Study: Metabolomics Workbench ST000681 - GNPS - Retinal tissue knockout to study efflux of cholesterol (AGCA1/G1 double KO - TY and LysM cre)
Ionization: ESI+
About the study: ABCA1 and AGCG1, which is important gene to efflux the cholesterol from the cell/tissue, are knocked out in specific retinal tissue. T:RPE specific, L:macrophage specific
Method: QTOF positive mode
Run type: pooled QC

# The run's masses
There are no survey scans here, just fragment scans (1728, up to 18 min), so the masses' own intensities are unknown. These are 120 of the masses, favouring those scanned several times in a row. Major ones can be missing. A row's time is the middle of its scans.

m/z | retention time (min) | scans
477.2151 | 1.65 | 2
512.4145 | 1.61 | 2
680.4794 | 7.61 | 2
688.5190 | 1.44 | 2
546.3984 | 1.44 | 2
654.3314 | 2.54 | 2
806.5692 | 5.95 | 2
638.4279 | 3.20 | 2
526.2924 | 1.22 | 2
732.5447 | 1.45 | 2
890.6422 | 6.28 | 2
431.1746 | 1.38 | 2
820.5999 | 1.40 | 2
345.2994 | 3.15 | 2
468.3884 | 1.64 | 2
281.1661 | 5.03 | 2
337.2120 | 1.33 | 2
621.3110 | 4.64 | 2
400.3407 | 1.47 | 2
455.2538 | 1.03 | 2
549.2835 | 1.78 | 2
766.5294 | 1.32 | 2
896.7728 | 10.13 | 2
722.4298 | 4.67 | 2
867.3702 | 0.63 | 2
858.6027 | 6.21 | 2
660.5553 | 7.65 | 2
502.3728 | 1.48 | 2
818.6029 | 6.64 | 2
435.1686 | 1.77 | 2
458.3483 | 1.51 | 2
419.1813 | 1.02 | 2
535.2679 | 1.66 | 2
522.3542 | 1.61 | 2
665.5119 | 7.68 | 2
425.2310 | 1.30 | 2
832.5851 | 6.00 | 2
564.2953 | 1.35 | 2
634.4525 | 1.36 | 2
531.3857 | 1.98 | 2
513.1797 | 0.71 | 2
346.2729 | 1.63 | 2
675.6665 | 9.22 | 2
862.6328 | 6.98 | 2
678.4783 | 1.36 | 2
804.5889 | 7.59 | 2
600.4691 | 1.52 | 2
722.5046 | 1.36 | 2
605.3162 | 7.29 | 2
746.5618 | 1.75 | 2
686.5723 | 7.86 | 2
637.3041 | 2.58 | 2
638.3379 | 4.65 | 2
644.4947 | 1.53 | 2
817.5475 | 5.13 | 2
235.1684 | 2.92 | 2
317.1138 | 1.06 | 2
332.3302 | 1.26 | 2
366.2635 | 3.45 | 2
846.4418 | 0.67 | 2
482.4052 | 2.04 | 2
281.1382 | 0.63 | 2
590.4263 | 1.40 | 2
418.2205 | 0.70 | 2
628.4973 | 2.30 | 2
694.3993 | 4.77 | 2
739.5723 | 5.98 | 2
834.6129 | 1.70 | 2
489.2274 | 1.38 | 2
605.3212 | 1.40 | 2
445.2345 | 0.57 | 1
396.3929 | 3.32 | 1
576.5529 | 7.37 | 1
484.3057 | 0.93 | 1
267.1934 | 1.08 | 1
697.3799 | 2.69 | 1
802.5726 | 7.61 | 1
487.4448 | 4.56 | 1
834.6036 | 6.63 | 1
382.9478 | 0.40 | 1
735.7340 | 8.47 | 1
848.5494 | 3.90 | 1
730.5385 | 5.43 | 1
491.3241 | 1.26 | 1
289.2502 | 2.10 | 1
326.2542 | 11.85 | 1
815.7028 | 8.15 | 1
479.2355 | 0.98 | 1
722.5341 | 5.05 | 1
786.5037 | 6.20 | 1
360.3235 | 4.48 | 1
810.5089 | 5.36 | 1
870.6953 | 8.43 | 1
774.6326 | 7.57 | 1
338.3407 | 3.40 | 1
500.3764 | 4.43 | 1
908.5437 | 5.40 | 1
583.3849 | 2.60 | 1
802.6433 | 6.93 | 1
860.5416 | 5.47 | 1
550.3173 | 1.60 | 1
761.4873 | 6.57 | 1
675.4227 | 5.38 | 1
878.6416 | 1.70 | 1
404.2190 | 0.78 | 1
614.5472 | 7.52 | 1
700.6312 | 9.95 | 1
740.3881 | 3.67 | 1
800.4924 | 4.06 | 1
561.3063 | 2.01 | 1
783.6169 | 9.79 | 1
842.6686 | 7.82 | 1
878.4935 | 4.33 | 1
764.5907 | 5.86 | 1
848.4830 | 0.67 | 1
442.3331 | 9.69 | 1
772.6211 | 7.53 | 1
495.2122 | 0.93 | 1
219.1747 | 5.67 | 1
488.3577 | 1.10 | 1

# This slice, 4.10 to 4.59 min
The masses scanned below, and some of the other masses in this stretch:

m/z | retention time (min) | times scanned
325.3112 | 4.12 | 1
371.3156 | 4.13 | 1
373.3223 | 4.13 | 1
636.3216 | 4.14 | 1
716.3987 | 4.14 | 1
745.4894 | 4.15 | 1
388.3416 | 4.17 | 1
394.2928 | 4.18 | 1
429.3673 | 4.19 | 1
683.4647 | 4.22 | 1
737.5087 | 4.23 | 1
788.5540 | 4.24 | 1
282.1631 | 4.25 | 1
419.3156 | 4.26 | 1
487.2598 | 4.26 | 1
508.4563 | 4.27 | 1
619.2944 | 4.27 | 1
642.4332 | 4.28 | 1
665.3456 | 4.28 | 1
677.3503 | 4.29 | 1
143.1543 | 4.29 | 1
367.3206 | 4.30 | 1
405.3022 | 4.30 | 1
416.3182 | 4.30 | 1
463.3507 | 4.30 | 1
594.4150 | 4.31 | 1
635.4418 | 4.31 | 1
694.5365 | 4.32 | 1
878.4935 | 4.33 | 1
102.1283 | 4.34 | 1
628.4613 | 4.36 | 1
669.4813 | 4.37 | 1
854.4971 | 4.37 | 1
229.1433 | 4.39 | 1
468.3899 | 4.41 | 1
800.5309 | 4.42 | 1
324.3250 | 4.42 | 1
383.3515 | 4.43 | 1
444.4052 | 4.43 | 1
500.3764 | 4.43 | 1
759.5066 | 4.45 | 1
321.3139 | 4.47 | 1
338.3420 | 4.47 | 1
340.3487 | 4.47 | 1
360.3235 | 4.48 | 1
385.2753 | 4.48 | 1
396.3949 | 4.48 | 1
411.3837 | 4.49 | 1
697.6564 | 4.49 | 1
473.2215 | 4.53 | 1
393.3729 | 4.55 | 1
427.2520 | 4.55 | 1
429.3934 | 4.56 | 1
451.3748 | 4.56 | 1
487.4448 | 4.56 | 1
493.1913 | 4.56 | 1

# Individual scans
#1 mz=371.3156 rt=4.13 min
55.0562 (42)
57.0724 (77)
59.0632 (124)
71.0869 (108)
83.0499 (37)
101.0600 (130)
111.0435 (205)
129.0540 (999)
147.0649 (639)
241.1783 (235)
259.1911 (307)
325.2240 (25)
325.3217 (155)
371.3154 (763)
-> Di(2-ethylhexyl) adipate, C22H42O4, [M+H]+, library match (level 2). SMILES CCCCC(CC)COC(=O)CCCCC(=O)OCC(CC)CCCC. Compound class: Lipids and lipid-like molecules / Fatty Acyls.
Peak formulas, by exact mass: 101.0600 C5H9O2+; 111.0435 C6H7O2+; 129.0540 C6H9O3+; 147.0649 C6H11O4+; 241.1783 C14H25O3+ (piece *C(=O)CCCCC(=O)OCC(CC)CCCC); 259.1911 C14H27O4+ (piece *OC(=O)CCCCC(=O)OCC(CC)CCCC); 371.3154 C22H43O4+ precursor

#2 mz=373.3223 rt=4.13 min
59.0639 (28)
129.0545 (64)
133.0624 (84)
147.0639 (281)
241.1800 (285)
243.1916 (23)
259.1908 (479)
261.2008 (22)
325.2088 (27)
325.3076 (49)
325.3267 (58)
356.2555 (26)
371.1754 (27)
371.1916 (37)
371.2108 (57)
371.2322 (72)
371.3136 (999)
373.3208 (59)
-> C22H43O4+; most likely C22H42O4 as [M+H]+. No structure assigned. Likely class: Fatty Acyls. The selected precursor is its M+2 isotope peak.

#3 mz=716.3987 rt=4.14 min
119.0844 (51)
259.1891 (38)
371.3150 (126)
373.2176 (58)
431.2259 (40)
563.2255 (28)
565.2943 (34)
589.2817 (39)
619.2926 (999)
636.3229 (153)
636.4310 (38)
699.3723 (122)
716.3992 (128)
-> Ranked ion formulas (unconfirmed): C37H59NNaO11+ 0.20. Precursor loses NH3 to 699.3723.

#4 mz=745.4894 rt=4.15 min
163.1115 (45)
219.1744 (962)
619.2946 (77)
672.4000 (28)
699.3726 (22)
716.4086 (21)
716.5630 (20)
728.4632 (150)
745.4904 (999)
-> [M+NH4]+ of C44H61N3O6; best candidate, uncertain: CC(C)(C)c1cc(Cn2c(=O)n(Cc3cc(C(C)(C)C)c(O)c(C(C)(C)C)c3)c(=O)n(Cc3cc(C(C)(C)C)c(O)c(C(C)(C)C)c3)c2=O)ccc1O. Likely class: Benzene and substituted derivatives.
Peak formulas, by exact mass: 163.1115 C11H15O+; 219.1744 C15H23O+; 728.4632 C44H62N3O6+ loss of NH3; 745.4904 C44H65N4O6+ precursor
Possible structures for C44H61N3O6 [M+NH4]+ (probability): CC(C)(C)c1cc(Cn2c(=O)n(Cc3cc(C(C)(C)C)c(O)c(C(C)(C)C)c3)c(=O)n(Cc3cc(C(C)(C)C)c(O)c(C(C)(C)C)c3)c2=O)ccc1O: 0.66; something else: 0.34

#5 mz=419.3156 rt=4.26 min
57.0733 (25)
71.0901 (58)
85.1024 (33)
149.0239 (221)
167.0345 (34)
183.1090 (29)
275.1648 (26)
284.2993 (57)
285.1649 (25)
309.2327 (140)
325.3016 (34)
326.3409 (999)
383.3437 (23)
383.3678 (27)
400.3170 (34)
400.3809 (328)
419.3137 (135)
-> Composition C26H43O4+; not identified further. Some main peaks are unassigned, so the spectrum may be mixed.

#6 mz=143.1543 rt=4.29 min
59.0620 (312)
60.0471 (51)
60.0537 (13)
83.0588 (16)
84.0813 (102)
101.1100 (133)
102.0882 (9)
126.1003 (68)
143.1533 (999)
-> Best ion formula, uncertain: C8H19N2+. This ion alone may not settle the call.

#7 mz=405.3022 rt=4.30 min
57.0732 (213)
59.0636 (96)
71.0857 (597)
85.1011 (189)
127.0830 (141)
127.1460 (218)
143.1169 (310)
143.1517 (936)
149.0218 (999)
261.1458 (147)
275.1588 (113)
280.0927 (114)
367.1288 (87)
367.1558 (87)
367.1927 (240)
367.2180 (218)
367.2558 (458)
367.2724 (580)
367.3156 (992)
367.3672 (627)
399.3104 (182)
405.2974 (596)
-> Best ion formula, uncertain: C25H41O4+. A better scan would help confirm this. Some main peaks are unassigned, so the spectrum may be mixed.

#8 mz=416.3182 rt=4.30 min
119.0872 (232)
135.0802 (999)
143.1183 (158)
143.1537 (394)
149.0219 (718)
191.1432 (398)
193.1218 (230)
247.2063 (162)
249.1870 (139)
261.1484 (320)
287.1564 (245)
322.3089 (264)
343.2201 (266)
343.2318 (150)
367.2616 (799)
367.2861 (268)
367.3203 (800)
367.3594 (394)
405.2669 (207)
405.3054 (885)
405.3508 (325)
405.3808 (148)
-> Best ion formula, uncertain: C26H42NO3+. A better scan would help confirm this.

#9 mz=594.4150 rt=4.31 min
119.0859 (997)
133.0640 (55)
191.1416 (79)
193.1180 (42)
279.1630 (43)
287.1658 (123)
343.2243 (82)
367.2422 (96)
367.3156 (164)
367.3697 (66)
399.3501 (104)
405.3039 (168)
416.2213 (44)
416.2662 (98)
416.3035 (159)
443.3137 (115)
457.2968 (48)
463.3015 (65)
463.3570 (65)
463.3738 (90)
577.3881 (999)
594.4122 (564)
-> Precursor loses NH3 to 577.3881. Small ions: 119.0859 C9H11+.

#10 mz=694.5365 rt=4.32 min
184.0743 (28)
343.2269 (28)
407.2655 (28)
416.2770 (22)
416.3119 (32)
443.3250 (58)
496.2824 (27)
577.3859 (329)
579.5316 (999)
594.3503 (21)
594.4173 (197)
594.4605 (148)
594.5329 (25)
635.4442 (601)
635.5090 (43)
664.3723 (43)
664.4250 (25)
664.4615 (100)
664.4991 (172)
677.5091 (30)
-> Best ion formula, uncertain: C37H77NO8P+.

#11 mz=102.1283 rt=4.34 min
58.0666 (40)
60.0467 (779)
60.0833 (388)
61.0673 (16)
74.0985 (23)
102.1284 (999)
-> Best ion formula, uncertain: C6H16N+.

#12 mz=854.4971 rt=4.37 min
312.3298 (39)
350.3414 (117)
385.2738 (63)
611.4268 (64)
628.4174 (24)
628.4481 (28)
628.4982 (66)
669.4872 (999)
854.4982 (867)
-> [M+H]+ of PS 42:11, C48H72NO10P (rule-based lipid annotation). Sum composition; the individual chains are not resolved.
Peak formulas, by exact mass: 350.3414 C23H44NO+; 385.2738 C25H37O3+; 854.4982 C48H73NO10P+ precursor

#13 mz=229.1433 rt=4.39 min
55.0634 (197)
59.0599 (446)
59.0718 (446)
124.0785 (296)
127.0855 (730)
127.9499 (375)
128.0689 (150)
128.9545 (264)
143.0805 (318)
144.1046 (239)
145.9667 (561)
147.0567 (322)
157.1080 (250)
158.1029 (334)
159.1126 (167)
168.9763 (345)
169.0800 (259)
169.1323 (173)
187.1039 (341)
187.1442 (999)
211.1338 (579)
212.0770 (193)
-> Small ions: 59.0599 C2H7N2+.

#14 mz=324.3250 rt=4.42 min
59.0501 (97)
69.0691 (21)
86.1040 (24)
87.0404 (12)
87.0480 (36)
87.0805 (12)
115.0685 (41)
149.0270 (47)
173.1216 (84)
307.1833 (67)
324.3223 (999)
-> Small ions: 69.0691 C5H9+, 59.0501 C3H7O+.

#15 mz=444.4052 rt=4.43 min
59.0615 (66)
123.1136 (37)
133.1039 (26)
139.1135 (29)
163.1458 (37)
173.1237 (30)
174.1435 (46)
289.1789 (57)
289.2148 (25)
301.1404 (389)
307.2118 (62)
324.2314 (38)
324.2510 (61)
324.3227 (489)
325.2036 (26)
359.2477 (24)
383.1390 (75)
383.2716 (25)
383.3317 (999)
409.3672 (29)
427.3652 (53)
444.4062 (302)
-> Best ion formula, uncertain: C26H54NO4+. A better scan would help confirm this. Some main peaks are unassigned, so the spectrum may be mixed.

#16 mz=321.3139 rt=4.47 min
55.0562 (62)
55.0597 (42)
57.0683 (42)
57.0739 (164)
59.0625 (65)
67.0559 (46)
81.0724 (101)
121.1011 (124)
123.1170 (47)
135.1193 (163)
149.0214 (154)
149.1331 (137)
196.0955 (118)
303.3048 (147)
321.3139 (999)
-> Composition C22H41O+; not identified further. A better scan would help confirm this.

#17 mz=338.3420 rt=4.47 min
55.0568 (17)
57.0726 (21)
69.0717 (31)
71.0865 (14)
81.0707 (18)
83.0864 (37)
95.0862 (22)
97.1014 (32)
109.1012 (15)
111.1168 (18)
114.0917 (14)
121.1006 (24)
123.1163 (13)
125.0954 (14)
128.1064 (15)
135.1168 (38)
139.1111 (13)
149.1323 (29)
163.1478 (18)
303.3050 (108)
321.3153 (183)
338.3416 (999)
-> Composition C22H44NO+; not identified further. Likely class: Fatty Acyls.
Peak formulas, by exact mass: 71.0865 C5H11+; 81.0707 C6H9+; 83.0864 C6H11+; 95.0862 C7H11+; 97.1014 C7H13+; 109.1012 C8H13+; 111.1168 C8H15+; 114.0917 C6H12NO+; 121.1006 C9H13+; 123.1163 C9H15+; 125.0954 C8H13O+; 128.1064 C7H14NO+; 135.1168 C10H15+; 139.1111 C9H15O+; 149.1323 C11H17+; 163.1478 C12H19+; 303.3050 C22H39+ loss of H2O + NH3; 321.3153 C22H41O+ loss of NH3; 338.3416 C22H44NO+ precursor

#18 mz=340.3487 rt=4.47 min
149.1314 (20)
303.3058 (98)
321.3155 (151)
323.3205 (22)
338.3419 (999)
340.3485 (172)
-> Composition C22H44NO+; not identified further. Likely class: Fatty Acyls. The selected precursor is its M+2 isotope peak.

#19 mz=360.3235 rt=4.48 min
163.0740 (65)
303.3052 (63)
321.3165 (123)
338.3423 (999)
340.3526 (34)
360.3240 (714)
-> Best ion formula, uncertain: C22H43NNaO+. Some main peaks are unassigned, so the spectrum may be mixed.

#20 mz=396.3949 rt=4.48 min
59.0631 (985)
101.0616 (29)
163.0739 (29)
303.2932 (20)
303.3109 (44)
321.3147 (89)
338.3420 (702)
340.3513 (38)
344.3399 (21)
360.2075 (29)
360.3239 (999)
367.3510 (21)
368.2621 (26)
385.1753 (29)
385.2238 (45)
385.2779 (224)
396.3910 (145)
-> Best ion formula, uncertain: C24H50N3O+. This ion alone may not settle the call. Some main peaks are unassigned, so the spectrum may be mixed.

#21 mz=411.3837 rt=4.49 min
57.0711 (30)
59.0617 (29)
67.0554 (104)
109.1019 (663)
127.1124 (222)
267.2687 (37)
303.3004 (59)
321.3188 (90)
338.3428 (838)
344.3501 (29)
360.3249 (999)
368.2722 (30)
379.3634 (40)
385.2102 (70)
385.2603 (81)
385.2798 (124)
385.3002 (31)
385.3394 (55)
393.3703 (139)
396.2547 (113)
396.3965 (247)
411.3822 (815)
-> Composition C26H51O3+; not identified further. A better scan would help confirm this. Some main peaks are unassigned, so the spectrum may be mixed.

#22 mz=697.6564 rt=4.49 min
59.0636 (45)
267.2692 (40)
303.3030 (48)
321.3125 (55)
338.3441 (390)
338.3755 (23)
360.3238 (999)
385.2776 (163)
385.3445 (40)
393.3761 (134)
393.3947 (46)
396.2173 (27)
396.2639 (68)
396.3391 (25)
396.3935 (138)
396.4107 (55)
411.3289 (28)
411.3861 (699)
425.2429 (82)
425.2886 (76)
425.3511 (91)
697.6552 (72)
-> Composition C44H86N2NaO2+; not identified further. A better scan would help confirm this.

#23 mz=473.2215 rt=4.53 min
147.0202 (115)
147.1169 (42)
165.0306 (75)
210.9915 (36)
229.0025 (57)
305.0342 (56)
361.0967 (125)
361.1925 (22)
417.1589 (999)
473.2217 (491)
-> Ranked ion formulas (unconfirmed): C23H39O6P2+ 0.31. Precursor loses C4H8 to 417.1589.

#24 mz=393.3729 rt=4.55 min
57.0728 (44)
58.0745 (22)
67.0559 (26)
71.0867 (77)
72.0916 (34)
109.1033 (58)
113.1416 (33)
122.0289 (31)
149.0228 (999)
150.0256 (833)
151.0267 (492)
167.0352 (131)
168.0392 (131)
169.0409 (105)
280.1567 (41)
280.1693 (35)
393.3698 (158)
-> Best ion formula, uncertain: C26H49O2+. This ion alone may not settle the call. Some main peaks are unassigned, so the spectrum may be mixed.

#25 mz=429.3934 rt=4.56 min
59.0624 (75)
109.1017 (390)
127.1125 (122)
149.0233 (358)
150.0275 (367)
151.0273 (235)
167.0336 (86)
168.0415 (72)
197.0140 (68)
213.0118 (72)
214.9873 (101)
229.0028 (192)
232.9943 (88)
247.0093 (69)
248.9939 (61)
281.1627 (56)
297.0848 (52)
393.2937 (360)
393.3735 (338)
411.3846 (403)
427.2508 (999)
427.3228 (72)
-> C26H53O4+; most likely C26H52O4 as [M+H]+. No structure assigned. Some main peaks are unassigned, so the spectrum may be mixed.

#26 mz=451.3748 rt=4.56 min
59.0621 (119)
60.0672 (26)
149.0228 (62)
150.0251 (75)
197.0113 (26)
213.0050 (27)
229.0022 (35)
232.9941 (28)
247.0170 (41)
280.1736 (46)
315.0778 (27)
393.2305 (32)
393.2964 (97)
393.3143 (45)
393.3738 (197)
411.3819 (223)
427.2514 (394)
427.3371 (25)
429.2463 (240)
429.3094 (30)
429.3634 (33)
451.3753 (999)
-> Elutes with scan 25, and the two masses fit one molecule, C26H52O4, as [M+H]+ there and [M+Na]+ here. That would make the ion C26H52NaO4+.

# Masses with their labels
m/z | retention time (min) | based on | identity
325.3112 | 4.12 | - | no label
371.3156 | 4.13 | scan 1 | putatively Di(2-ethylhexyl) adipate, C22H42O4 [M+H]+, usually a lab contaminant
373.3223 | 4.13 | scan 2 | perhaps an isotope peak of C22H43O4+
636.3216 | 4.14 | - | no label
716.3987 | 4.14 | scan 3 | no label
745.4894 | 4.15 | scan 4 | tentatively CC(C)(C)c1cc(Cn2c(=O)n(Cc3cc(C(C)(C)C)c(O)c(C(C)(C)C)c3)c(=O)n(Cc3cc(C(C)(C)C)c(O)c(C(C)(C)C)c3)c2=O)ccc1O, C44H61N3O6 [M+NH4]+, usually a lab contaminant
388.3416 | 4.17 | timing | probably [M+NH4]+ of the molecule that gives 371.3156 (putatively Di(2-ethylhexyl) adipate), usually a lab contaminant
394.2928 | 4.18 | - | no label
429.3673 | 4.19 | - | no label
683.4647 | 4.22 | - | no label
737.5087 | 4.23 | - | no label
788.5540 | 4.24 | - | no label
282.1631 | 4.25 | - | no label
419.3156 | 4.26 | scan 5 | probably C26H43O4+ (the spectrum may be mixed)
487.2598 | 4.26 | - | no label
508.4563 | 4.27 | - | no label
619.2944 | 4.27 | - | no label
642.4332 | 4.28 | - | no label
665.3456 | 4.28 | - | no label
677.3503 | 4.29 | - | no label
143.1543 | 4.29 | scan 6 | tentatively C8H19N2+
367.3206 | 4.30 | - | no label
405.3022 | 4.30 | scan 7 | tentatively C25H41O4+ (the spectrum may be mixed)
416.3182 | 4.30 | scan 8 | tentatively C26H42NO3+
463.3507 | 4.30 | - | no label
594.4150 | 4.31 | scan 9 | no label
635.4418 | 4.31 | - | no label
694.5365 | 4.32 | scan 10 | tentatively C37H77NO8P+
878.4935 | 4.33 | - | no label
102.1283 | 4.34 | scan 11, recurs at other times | tentatively C6H16N+ (perhaps background, or a peak's tail)
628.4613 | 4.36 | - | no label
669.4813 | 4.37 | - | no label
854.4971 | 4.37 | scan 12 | PS 42:11, C48H72NO10P [M+H]+
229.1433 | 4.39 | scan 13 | no label
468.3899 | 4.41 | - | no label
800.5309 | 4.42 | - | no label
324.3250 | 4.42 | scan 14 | no label
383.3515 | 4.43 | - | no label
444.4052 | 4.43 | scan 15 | tentatively C26H54NO4+ (the spectrum may be mixed)
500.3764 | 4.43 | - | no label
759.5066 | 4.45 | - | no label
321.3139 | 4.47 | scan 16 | probably C22H41O+
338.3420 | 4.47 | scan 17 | C22H44NO+
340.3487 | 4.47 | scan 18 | perhaps an isotope peak of C22H44NO+
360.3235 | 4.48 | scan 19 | tentatively C22H43NNaO+ (the spectrum may be mixed)
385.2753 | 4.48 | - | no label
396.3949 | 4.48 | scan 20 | tentatively C24H50N3O+ (the spectrum may be mixed)
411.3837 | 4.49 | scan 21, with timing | probably [M+H-H2O]+ of the molecule that gives 429.3934 (C26H52O4)
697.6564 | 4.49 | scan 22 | probably C44H86N2NaO2+
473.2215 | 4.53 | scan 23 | no label
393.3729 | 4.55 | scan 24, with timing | probably [M+H-2H2O]+ of the molecule that gives 429.3934 (C26H52O4)
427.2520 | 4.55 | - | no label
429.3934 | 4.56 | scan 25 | probably C26H52O4 [M+H]+ (the spectrum may be mixed)
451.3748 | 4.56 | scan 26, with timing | probably [M+Na]+ of the molecule that gives 429.3934 (C26H52O4)
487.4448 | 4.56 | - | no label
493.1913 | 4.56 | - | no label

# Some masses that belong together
- At 4.13 min, 2 masses probably come from one molecule, putatively Di(2-ethylhexyl) adipate (C22H42O4), usually a lab contaminant: 371.3156 [M+H]+ and 388.3416 [M+NH4]+.
- At 4.56 min, 4 masses probably come from one molecule, C26H52O4: 429.3934 [M+H]+, 451.3748 [M+Na]+, 411.3837 [M+H-H2O]+ and 393.3729 [M+H-2H2O]+.